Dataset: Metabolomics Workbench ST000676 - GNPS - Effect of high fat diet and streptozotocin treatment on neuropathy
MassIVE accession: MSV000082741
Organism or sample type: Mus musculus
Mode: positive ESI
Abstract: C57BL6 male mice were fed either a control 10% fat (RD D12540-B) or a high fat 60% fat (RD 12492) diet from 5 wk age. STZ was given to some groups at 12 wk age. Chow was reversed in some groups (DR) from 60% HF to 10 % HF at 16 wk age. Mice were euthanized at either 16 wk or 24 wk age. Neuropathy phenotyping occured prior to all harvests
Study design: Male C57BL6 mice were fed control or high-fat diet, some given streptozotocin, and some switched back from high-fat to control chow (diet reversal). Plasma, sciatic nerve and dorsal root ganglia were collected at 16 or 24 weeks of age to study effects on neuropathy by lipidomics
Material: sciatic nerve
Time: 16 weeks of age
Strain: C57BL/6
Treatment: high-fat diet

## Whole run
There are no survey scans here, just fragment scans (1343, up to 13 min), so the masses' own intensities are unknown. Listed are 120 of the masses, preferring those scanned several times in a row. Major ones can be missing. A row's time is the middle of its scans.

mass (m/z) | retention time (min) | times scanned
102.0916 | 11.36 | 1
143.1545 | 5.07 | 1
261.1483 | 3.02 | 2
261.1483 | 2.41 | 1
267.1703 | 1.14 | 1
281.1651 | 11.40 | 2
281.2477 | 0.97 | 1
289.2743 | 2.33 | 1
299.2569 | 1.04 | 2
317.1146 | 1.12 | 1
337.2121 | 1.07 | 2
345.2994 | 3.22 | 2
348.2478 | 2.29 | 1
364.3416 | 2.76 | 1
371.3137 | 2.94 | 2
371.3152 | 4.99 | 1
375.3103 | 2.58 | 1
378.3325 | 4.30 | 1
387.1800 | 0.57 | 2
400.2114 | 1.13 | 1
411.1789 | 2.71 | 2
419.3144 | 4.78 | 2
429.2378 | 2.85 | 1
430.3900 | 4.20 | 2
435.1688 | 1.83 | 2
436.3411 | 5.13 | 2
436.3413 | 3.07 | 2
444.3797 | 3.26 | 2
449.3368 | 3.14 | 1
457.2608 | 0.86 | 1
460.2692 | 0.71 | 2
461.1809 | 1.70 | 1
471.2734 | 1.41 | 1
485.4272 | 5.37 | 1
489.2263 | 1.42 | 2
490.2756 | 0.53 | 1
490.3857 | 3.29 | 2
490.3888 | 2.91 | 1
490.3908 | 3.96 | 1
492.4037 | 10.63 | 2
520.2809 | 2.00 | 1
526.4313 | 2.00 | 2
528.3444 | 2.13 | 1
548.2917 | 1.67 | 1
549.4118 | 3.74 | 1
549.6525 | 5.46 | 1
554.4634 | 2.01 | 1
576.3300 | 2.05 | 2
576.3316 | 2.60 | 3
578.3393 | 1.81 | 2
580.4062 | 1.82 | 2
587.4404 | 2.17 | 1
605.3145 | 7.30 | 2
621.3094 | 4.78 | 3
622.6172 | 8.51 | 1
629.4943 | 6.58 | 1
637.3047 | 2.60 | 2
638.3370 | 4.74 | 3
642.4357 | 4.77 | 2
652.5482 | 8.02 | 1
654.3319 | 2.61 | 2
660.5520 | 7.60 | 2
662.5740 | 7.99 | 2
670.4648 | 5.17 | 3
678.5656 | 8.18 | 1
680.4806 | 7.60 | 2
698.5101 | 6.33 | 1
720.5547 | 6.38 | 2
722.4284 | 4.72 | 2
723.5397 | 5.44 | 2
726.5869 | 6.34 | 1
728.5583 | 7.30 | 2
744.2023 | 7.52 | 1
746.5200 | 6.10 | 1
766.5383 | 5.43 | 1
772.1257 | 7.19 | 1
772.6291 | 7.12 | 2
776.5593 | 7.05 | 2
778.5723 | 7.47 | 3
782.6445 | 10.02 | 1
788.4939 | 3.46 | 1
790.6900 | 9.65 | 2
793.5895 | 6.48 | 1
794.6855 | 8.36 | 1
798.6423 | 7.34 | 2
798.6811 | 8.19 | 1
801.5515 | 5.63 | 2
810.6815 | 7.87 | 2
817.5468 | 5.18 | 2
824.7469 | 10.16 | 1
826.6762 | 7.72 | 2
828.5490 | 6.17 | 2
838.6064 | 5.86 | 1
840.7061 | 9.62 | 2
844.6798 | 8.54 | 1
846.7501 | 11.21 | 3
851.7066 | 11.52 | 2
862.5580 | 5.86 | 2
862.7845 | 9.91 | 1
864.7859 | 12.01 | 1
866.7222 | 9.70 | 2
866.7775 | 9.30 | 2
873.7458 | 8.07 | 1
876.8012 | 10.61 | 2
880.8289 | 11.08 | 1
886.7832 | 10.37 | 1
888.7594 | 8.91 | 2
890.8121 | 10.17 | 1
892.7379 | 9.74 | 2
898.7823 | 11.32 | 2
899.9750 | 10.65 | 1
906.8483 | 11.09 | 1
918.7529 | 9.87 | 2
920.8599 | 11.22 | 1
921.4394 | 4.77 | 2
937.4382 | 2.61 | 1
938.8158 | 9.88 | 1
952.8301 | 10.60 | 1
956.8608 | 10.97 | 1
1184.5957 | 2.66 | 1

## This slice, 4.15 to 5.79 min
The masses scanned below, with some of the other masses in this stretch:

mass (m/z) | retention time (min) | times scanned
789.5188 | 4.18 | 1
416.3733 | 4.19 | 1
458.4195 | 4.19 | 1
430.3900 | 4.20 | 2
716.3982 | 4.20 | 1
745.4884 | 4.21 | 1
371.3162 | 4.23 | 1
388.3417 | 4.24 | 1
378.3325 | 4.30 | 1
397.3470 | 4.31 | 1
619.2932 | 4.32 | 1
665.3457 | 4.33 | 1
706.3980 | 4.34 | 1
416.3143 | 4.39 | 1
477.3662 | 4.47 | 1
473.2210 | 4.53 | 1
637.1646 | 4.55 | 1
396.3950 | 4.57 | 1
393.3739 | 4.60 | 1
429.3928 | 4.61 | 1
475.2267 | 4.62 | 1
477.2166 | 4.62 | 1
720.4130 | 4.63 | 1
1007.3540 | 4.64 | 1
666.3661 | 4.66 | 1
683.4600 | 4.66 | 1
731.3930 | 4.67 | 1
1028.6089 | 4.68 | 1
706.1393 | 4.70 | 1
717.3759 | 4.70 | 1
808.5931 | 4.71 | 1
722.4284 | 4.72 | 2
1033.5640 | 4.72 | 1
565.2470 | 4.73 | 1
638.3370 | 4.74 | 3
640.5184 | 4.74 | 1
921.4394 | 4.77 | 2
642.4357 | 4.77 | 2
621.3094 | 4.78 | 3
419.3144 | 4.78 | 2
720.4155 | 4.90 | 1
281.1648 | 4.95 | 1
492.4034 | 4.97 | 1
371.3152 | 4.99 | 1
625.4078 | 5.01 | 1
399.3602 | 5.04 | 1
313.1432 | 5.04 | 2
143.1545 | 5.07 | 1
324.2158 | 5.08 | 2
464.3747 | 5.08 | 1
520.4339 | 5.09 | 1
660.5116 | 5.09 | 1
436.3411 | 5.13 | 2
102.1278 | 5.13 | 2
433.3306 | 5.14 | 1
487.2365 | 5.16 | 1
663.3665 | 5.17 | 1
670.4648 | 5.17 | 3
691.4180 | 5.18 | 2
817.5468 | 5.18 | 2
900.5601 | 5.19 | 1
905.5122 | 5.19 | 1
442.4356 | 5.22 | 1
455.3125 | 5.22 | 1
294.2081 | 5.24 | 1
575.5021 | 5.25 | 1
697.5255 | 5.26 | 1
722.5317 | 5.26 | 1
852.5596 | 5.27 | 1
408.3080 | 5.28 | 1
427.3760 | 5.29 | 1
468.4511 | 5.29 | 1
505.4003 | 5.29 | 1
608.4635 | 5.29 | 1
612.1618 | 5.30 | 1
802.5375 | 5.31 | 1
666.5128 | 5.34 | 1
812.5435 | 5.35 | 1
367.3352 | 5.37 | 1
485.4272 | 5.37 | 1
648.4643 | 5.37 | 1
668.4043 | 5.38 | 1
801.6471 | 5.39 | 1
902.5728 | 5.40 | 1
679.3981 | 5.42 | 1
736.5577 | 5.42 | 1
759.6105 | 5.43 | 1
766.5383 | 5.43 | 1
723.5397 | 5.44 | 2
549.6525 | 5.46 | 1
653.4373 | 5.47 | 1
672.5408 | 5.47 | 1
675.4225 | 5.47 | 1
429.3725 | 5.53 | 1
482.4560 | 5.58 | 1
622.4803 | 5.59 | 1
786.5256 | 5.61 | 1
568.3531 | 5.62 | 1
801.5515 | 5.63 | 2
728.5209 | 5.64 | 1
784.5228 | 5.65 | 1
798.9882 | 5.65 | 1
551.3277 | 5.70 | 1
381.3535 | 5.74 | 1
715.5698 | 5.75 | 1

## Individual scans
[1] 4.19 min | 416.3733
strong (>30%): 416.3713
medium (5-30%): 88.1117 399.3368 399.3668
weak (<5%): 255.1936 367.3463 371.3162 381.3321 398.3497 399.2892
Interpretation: Ion formula probably C24H50NO4+. This scan alone may not settle the call.

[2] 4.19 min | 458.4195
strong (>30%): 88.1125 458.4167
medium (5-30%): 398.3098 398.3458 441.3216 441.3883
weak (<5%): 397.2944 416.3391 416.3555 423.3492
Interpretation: Low-mass fragments fit 88.1125 C5H14N+. Candidate ion formulas, none certain: C27H56NO4+ 0.23.

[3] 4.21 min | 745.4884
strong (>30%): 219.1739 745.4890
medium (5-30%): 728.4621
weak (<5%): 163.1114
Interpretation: Tentatively CC(C)(C)c1cc(Cn2c(=O)n(Cc3cc(C(C)(C)C)c(O)c(C(C)(C)C)c3)c(=O)n(Cc3cc(C(C)(C)C)c(O)c(C(C)(C)C)c3)c2=O)ccc1O (C44H61N3O6, [M+NH4]+). Class: Benzene and substituted derivatives.
Peak formulas, by exact mass:
  163.1114 = C11H15O+
  219.1739 = C15H23O+
  728.4621 = C44H62N3O6+ loss of NH3
  745.4890 = C44H65N4O6+ precursor
Structure candidates for C44H61N3O6 [M+NH4]+, most likely first:
  CC(C)(C)c1cc(Cn2c(=O)n(Cc3cc(C(C)(C)C)c(O)c(C(C)(C)C)c3)c(=O)n(Cc3cc(C(C)(C)C)c(O)c(C(C)(C)C)c3)c2=O)ccc1O, p=67%
  something else, p=33%

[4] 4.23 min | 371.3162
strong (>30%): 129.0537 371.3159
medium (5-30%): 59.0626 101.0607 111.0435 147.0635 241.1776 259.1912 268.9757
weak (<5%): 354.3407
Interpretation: Composition C22H43O4+; not identified further. This scan alone may not settle the call.
Peak formulas, by exact mass:
  101.0607 = C5H9O2+
  111.0435 = C6H7O2+
  129.0537 = C6H9O3+
  259.1912 = C14H27O4+ loss of C8H16
  371.3159 = C22H43O4+ precursor

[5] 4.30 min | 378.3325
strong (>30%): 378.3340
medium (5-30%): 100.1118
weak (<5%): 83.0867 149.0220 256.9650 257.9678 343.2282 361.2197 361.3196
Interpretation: [M+Na]+ of C22H45NO2; a weak lead is 3-hydroxyheptadecanoyl amylamine, CCCCCCCCCCCCCCC(O)CC(=O)NCCCCC or something close to it. Another ion of the same compound would help confirm this.
Peak formulas, by exact mass:
  100.1118 = C6H14N+
  378.3340 = C22H45NNaO2+ precursor

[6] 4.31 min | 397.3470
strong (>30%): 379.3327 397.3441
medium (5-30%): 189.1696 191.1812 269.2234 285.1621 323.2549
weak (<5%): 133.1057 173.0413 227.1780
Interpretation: Composition C28H45O+; not identified further.

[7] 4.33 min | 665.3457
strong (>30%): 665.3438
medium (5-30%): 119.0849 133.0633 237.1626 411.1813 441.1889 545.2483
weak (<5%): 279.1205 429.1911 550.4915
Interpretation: Low-mass fragments fit 119.0849 C9H11+.

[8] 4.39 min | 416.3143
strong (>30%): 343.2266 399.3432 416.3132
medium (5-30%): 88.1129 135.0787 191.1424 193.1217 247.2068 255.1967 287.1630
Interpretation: Composition C26H42NO3+; not identified further.
Peak formulas, by exact mass:
  191.1424 = C13H19O+
  193.1217 = C12H17O2+
  247.2068 = C17H27O+ loss of C9H15NO2
  255.1967 = C15H27O3+ loss of C11H15N
  287.1630 = C18H23O3+ loss of C8H19N
  343.2266 = C22H31O3+ loss of C4H11N
  416.3132 = C26H42NO3+ precursor

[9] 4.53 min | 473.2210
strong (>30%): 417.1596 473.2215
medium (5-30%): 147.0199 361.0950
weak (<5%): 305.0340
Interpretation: Losses from the precursor: C4H8 to 417.1596. Candidate ion formulas, none certain: C23H39O6P2+ 0.27.

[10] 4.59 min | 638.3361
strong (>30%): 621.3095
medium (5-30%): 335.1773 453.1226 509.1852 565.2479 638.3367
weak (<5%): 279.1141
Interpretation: Ion formula probably C33H54NO7P2+.
Peak formulas, by exact mass:
  279.1141 = C15H20O3P+
  453.1226 = C21H27O7P2+ loss of C12H27N
  509.1852 = C25H35O7P2+ loss of C8H19N
  565.2479 = C29H43O7P2+ loss of C4H11N
  621.3095 = C33H51O7P2+ loss of NH3
  638.3367 = C33H54NO7P2+ precursor
Structure candidates for C33H50O7P2 [M+NH4]+, most likely first:
  CC(C)(C)c1ccc(OP2OCC3(CO2)COP(=O)(Oc2ccc(C(C)(C)C)cc2C(C)(C)C)OC3)c(C(C)(C)C)c1, p=39%
  something else, p=61%

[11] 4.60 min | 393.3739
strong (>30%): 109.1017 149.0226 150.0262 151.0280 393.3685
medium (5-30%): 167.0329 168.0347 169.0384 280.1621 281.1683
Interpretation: Low-mass fragments fit 109.1017 C8H13+.

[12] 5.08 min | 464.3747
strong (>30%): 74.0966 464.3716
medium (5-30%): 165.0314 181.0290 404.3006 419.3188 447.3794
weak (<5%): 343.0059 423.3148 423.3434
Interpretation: Ion formula probably C28H50NO4+. This scan alone may not settle the call.

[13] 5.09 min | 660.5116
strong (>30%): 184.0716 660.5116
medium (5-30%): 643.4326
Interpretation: Candidate ion formulas, none certain: C40H71NO4P+ 0.12.

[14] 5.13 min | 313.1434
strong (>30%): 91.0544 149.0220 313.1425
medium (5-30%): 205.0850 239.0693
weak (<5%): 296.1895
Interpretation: Composition C19H21O4+; not identified further. Class: Benzene and substituted derivatives. This scan alone may not settle the call.
Peak formulas, by exact mass:
  91.0544 = C7H7+
  205.0850 = C12H13O3+ loss of C7H8O
  239.0693 = C15H11O3+ loss of C4H10O
  313.1425 = C19H21O4+ precursor

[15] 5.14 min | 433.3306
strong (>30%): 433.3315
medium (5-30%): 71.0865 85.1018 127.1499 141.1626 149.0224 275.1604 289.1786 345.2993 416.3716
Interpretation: C27H45O4+; most likely C27H44O4 as [M+H]+. No structure assigned. This scan alone may not settle the call.
Peak formulas, by exact mass:
  71.0865 = C5H11+
  85.1018 = C6H13+
  141.1626 = C10H21+
  149.0224 = C8H5O3+
  289.1786 = C18H25O3+ loss of C9H20O
  345.2993 = C20H41O4+ loss of C7H4
  433.3315 = C27H45O4+ precursor
Structure candidates for C27H44O4 [M+H]+, most likely first:
  2-O-decyl 1-O-nonyl benzene-1,2-dicarboxylate, CCCCCCCCCCOC(=O)c1ccccc1C(=O)OCCCCCCCCC, p=13%
  something else, p=87%

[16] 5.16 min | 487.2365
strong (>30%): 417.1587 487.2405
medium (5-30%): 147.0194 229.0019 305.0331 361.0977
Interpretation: C24H41O6P2+; most likely C24H40O6P2 as [M+H]+. No structure assigned.
Peak formulas, by exact mass:
  147.0194 = C5H8O3P+
  229.0019 = C5H11O6P2+
  305.0331 = C11H15O6P2+ loss of C13H26
  361.0977 = C15H23O6P2+ loss of C9H18
  417.1587 = C19H31O6P2+ loss of C5H10
  487.2405 = C24H41O6P2+ precursor
Structure candidates for C24H40O6P2 [M+H]+, most likely first:
  CC(C)(C)COP1OCC2(CO1)COP(Oc1ccc(C(C)(C)C)cc1C(C)(C)C)OC2 (in silico), p=20%
  something else, p=80%

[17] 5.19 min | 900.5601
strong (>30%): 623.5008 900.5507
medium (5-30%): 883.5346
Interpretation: phosphatidylinositol; PI 38:6; C47H79O13P; [M+NH4]+. Sum composition; the individual chains are not resolved.
Peak formulas, by exact mass:
  883.5346 = C47H80O13P+ loss of NH3
  900.5507 = C47H83NO13P+ precursor

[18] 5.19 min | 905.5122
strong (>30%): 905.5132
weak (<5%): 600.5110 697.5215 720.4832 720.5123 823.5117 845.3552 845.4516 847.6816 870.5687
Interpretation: Elutes with scan 17, and the two masses fit one molecule, C47H79O13P, as [M+NH4]+ there and [M+Na]+ here. A weak lead: PI 38:6, C47H79O13P, [M+Na]+.
Peak formulas, by exact mass:
  845.4516 = C44H71NaO12P+ loss of C3H8O
  905.5132 = C47H79NaO13P+ precursor

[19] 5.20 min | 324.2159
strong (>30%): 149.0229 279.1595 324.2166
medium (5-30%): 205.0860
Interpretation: Composition C18H30NO4+; not identified further. This scan alone may not settle the call.
Peak formulas, by exact mass:
  149.0229 = C8H5O3+
  279.1595 = C16H23O4+ loss of C2H7N
  324.2166 = C18H30NO4+ precursor

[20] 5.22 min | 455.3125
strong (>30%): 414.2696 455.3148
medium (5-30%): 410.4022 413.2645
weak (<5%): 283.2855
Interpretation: Composition C27H44NaO4+; not identified further. Another ion of the same compound would help confirm this.

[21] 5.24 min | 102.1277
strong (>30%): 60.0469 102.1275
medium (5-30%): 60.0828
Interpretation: Ion formula probably C6H16N+.

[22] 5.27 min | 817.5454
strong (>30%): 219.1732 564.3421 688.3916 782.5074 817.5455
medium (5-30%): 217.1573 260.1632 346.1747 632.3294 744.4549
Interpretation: C48H73N4O7+; most likely C48H69N3O7 as [M+NH4]+. No structure assigned.
Peak formulas, by exact mass:
  219.1732 = C15H23O+
  260.1632 = C16H22NO2+
  346.1747 = C18H24N3O4+
  564.3421 = C33H46N3O5+
  632.3294 = C36H46N3O7+ loss of C12H27N
  688.3916 = C40H54N3O7+ loss of C8H19N
  744.4549 = C44H62N3O7+ loss of C4H11N
  782.5074 = C48H68N3O6+ loss of H2O + NH3
  817.5455 = C48H73N4O7+ precursor
Structure candidates for C48H69N3O7 [M+NH4]+, most likely first:
  CC(C)(C)c1cc(Cn2c(=O)n(Cc3cc(C(C)(C)C)c(O)c(C(C)(C)C)c3)c(=O)n(C(O)c3cc(C(C)(C)C)c(O)c(C(C)(C)C)c3)c2=O)cc(C(C)(C)C)c1O (in silico), p=12%
  CC(C)(C)c1cc(Cn2c(=O)n(Cc3cc(C(C)(C)C)c(O)c(C(C)(C)C)c3)c(=O)n(Cc3cc(C(C)(C)C)c(O)c(C(C)(C)CO)c3)c2=O)cc(C(C)(C)C)c1O (in silico), p=4%
  something else, p=84%

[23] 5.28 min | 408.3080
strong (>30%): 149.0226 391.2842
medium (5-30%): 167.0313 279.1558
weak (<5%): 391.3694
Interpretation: C24H42NO4+; most likely C24H38O4 as [M+NH4]+. No structure assigned.
Peak formulas, by exact mass:
  149.0226 = C8H5O3+
  391.2842 = C24H39O4+ loss of NH3

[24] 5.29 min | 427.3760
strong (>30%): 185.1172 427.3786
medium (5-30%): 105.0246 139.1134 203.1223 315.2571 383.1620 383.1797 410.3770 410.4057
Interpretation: Composition C26H51O4+; not identified further. This scan alone may not settle the call.

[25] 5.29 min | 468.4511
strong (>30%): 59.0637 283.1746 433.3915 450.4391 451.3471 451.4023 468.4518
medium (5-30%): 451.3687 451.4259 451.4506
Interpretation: Losses from the precursor: NH3 to 451.4259, H2O to 450.4391.

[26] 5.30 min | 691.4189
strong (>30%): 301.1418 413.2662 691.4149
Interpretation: Ion formula probably C40H60NaO8+.

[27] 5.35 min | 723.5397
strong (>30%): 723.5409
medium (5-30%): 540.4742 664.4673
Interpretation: A weak lead: SM 34:2;O2, C39H77N2O6P, [M+Na]+.
Peak formulas, by exact mass:
  664.4673 = C36H68NNaO6P+ loss of C3H9N
  723.5409 = C39H77N2NaO6P+ precursor

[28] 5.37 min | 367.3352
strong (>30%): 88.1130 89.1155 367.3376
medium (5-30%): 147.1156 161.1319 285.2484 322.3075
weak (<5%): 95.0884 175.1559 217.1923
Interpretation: Ion formula probably C27H43+. Another ion of the same compound would help confirm this.

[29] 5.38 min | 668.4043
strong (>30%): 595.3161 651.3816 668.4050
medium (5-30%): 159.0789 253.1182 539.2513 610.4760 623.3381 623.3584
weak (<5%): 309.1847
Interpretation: Candidate ion formulas, none certain: C41H54N3O5+ 0.25.

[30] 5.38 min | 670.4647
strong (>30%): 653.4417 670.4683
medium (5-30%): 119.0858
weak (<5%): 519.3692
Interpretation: C40H64NO7+; most likely C40H60O7 as [M+NH4]+. No structure assigned.
Peak formulas, by exact mass:
  119.0858 = C9H11+
  519.3692 = C31H51O6+ loss of C9H13NO
  653.4417 = C40H61O7+ loss of NH3
  670.4683 = C40H64NO7+ precursor

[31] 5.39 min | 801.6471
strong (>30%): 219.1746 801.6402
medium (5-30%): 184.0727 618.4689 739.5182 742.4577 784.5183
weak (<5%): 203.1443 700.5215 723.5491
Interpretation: Ion formula probably C45H90N2O7P+. This scan alone may not settle the call.
Peak formulas, by exact mass:
  184.0727 = C5H15NO4P+
  219.1746 = C15H23O+
  801.6402 = C45H90N2O7P+ precursor

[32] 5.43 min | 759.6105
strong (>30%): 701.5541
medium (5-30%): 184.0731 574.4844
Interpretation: Ion formula probably C44H85N2NaO4P+. This scan alone may not settle the call.

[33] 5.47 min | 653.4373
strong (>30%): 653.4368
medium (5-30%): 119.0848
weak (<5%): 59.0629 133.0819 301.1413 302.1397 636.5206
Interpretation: Ion formula probably C40H61O7+. Another ion of the same compound would help confirm this.
Peak formulas, by exact mass:
  119.0848 = C9H11+
  301.1413 = C18H21O4+
  653.4368 = C40H61O7+ precursor

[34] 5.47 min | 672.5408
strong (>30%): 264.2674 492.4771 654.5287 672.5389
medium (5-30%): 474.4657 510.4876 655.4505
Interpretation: Fragments are those of a hexosylceramide. Mass fits HexCer 18:1;O2/14:0, C38H73NO8, as [M+H]+.
Peak formulas, by exact mass:
  264.2674 = C18H34N+
  474.4657 = C32H60NO+ loss of C6H14O7
  492.4771 = C32H62NO2+ loss of C6H12O6
  510.4876 = C32H64NO3+ loss of C6H10O5
  654.5287 = C38H72NO7+ loss of H2O
  672.5389 = C38H74NO8+ precursor

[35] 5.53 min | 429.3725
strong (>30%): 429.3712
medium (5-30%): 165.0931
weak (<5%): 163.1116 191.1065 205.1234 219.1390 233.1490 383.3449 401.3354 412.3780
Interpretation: Composition C29H49O2+; not identified further.

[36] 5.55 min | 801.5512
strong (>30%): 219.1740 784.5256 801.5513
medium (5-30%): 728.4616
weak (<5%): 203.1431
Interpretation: Tentatively Irganox 3114, CC(C)(C)c1cc(Cn2c(=O)n(Cc3cc(C(C)(C)C)c(O)c(C(C)(C)C)c3)c(=O)n(Cc3cc(C(C)(C)C)c(O)c(C(C)(C)C)c3)c2=O)cc(C(C)(C)C)c1O (C48H69N3O6, [M+NH4]+).
Peak formulas, by exact mass:
  203.1431 = C14H19O+
  219.1740 = C15H23O+
  728.4616 = C44H62N3O6+ loss of C4H11N
  784.5256 = C48H70N3O6+ loss of NH3
  801.5513 = C48H73N4O6+ precursor
Structure candidates for C48H69N3O6 [M+NH4]+, most likely first:
  Irganox 3114, CC(C)(C)c1cc(Cn2c(=O)n(Cc3cc(C(C)(C)C)c(O)c(C(C)(C)C)c3)c(=O)n(Cc3cc(C(C)(C)C)c(O)c(C(C)(C)C)c3)c2=O)cc(C(C)(C)C)c1O, p=66%
  something else, p=34%

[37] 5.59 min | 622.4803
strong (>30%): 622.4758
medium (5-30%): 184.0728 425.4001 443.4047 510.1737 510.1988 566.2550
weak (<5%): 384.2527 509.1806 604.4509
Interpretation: C33H69NO7P+; most likely C33H68NO7P as [M+H]+. No structure assigned.

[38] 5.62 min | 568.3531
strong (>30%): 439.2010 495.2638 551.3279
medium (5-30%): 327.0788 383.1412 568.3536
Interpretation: C34H51NO4P+; most likely C34H47O4P as [M+NH4]+. No structure assigned.
Peak formulas, by exact mass:
  327.0788 = C18H16O4P+
  383.1412 = C22H24O4P+ loss of C12H27N
  439.2010 = C26H32O4P+ loss of C8H19N
  495.2638 = C30H40O4P+ loss of C4H11N
  551.3279 = C34H48O4P+ loss of NH3
  568.3536 = C34H51NO4P+ precursor
Structure candidates for C34H47O4P [M+NH4]+, most likely first:
  bis(2,4-ditert-butylphenyl) phenyl phosphate, CC(C)(C)c1ccc(OP(=O)(Oc2ccccc2)Oc2ccc(C(C)(C)C)cc2C(C)(C)C)c(C(C)(C)C)c1, p=22%
  CC(C)(C)c1ccc(OP(=O)(Oc2ccc(C(C)(C)C)cc2)Oc2ccc(C(C)(C)C)cc2C(C)(C)C)cc1 (in silico), p=12%
  something else, p=66%

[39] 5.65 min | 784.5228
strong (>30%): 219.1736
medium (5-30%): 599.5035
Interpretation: Elutes with scan 36, and together they fit one molecule, C48H69N3O6, as [M+NH4]+ there and [M+H]+ here. The ion is then C48H70N3O6+.
Peak formulas, by exact mass:
  219.1736 = C15H23O+

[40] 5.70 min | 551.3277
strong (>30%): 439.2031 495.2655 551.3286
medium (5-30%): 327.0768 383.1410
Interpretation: Comes out with scan 38, and the two masses fit one molecule, C34H47O4P, as [M+NH4]+ there and [M+H]+ here. Tentatively bis(2,4-ditert-butylphenyl) phenyl phosphate, CC(C)(C)c1ccc(OP(=O)(Oc2ccccc2)Oc2ccc(C(C)(C)C)cc2C(C)(C)C)c(C(C)(C)C)c1 (C34H47O4P, [M+H]+).
Peak formulas, by exact mass:
  327.0768 = C18H16O4P+
  383.1410 = C22H24O4P+ loss of C12H24
  439.2031 = C26H32O4P+ loss of C8H16
  495.2655 = C30H40O4P+ loss of C4H8
  551.3286 = C34H48O4P+ precursor
Structure candidates for C34H47O4P [M+H]+, most likely first:
  bis(2,4-ditert-butylphenyl) phenyl phosphate, CC(C)(C)c1ccc(OP(=O)(Oc2ccccc2)Oc2ccc(C(C)(C)C)cc2C(C)(C)C)c(C(C)(C)C)c1, p=55%
  something else, p=45%

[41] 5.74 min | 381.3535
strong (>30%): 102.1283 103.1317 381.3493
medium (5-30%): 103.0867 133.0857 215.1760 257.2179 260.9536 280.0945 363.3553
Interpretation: Low-mass fragments fit 103.0867 C4H11N2O+, 102.1283 C6H16N+.

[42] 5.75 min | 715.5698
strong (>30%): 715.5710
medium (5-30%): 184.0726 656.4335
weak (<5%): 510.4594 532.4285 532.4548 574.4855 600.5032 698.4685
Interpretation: Probably SM 35:2;O2, C40H79N2O6P, as [M+H]+.
Peak formulas, by exact mass:
  184.0726 = C5H15NO4P+
  715.5710 = C40H80N2O6P+ precursor

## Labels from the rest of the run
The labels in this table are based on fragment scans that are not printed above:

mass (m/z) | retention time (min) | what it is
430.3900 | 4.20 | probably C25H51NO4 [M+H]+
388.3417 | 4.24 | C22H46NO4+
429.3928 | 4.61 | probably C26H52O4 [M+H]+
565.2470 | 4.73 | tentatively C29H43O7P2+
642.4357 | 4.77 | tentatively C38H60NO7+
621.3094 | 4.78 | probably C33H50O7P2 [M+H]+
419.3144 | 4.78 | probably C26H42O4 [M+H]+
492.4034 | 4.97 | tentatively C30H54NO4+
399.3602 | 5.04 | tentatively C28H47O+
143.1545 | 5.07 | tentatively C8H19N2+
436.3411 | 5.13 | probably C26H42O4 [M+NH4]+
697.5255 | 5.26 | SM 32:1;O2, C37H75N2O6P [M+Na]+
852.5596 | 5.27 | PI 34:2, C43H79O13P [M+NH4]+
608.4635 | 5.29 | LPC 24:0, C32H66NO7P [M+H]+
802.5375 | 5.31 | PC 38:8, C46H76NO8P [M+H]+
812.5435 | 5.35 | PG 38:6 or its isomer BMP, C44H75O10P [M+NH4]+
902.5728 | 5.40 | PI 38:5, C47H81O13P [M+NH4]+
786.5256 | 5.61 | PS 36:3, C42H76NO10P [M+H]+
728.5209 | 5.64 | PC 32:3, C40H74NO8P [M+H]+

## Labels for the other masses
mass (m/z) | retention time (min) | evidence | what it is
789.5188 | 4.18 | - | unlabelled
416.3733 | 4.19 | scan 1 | tentatively C24H50NO4+
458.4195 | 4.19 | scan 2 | unlabelled
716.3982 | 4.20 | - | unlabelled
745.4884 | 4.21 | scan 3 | tentatively CC(C)(C)c1cc(Cn2c(=O)n(Cc3cc(C(C)(C)C)c(O)c(C(C)(C)C)c3)c(=O)n(Cc3cc(C(C)(C)C)c(O)c(C(C)(C)C)c3)c2=O)ccc1O, C44H61N3O6 [M+NH4]+, usually a lab contaminant
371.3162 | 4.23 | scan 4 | probably C22H43O4+
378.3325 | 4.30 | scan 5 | tentatively 3-hydroxyheptadecanoyl amylamine or an isomer, C22H45NO2 [M+Na]+
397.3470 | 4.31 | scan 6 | probably C28H45O+
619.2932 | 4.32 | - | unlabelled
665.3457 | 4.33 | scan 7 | unlabelled
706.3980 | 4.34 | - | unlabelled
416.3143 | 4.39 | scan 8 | C26H42NO3+
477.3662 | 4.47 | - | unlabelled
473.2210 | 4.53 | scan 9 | unlabelled
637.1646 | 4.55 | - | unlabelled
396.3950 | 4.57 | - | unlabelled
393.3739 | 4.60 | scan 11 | unlabelled
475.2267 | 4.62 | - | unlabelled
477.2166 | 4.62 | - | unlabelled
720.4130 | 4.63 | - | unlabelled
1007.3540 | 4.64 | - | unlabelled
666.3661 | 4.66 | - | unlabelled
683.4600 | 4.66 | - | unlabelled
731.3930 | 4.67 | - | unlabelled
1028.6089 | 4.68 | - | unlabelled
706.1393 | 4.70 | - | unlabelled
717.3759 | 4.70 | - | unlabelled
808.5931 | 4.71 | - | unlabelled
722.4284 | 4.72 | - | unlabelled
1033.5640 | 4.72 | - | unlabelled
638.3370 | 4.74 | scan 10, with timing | probably [M+NH4]+ of the molecule that gives 621.3094 (C33H50O7P2)
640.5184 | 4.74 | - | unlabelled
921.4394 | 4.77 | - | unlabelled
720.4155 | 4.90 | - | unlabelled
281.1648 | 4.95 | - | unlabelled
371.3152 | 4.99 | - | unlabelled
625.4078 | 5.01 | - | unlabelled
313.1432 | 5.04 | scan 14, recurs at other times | probably C19H21O4+ (perhaps background, or a peak's tail)
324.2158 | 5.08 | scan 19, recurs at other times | probably C18H30NO4+ (perhaps background, or a peak's tail)
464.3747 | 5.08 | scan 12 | tentatively C28H50NO4+
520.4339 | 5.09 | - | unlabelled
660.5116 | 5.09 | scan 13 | unlabelled
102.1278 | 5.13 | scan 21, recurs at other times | tentatively C6H16N+ (perhaps background, or a peak's tail)
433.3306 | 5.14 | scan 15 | probably C27H44O4 [M+H]+
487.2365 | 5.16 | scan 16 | probably C24H40O6P2 [M+H]+
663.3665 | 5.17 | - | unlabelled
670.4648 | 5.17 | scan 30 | probably C40H60O7 [M+NH4]+
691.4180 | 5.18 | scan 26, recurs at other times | tentatively C40H60NaO8+ (perhaps background, or a peak's tail)
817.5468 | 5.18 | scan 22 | probably C48H69N3O7 [M+NH4]+
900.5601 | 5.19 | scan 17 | PI 38:6, C47H79O13P [M+NH4]+
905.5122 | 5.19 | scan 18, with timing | probably [M+Na]+ of the molecule that gives 900.5601 (PI 38:6)
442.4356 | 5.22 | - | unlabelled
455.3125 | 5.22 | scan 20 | probably C27H44NaO4+
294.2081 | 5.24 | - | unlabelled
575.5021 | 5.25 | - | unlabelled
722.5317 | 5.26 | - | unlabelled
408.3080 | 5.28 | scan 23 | probably C24H38O4 [M+NH4]+
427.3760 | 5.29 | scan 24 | probably C26H51O4+
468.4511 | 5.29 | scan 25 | unlabelled
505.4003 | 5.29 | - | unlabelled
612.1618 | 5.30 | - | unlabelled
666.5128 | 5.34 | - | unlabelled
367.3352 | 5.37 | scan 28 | tentatively C27H43+
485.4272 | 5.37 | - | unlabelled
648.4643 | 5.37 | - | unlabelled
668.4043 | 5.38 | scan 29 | unlabelled
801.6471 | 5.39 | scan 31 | tentatively C45H90N2O7P+
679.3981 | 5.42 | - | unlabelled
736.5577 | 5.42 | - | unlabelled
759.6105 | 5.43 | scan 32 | tentatively C44H85N2NaO4P+
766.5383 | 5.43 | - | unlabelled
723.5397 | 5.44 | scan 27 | tentatively SM 34:2;O2, C39H77N2O6P [M+Na]+
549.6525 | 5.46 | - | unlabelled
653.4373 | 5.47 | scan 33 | tentatively C40H61O7+
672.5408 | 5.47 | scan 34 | HexCer 18:1;O2/14:0, C38H73NO8 [M+H]+
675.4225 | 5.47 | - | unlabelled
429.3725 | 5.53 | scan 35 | probably C29H49O2+
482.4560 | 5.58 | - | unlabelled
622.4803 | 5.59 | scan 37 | probably C33H68NO7P [M+H]+
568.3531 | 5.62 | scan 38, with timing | probably [M+NH4]+ of the molecule that gives 551.3277 (tentatively bis(2,4-ditert-butylphenyl) phenyl phosphate), usually a lab contaminant
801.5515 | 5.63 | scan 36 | tentatively Irganox 3114, C48H69N3O6 [M+NH4]+, usually a lab contaminant
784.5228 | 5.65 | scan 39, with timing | probably [M+H]+ of the molecule that gives 801.5515 (tentatively Irganox 3114), usually a lab contaminant
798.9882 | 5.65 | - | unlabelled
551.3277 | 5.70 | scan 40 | tentatively bis(2,4-ditert-butylphenyl) phenyl phosphate, C34H47O4P [M+H]+, usually a lab contaminant
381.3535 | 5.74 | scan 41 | unlabelled
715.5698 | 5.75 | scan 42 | likely SM 35:2;O2, C40H79N2O6P [M+H]+

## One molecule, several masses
- At 4.78 min, 2 masses probably come from one molecule, C33H50O7P2: 621.3094 [M+H]+ and 638.3370 [M+NH4]+.
- At 5.19 min, 2 masses probably come from one molecule, PI 38:6 (C47H79O13P): 900.5601 [M+NH4]+ and 905.5122 [M+Na]+.
- At 5.63 min, 2 masses probably come from one molecule, tentatively Irganox 3114 (C48H69N3O6), usually a lab contaminant: 801.5515 [M+NH4]+ and 784.5228 [M+H]+.
- At 5.70 min, 2 masses probably come from one molecule, tentatively bis(2,4-ditert-butylphenyl) phenyl phosphate (C34H47O4P), usually a lab contaminant: 551.3277 [M+H]+ and 568.3531 [M+NH4]+.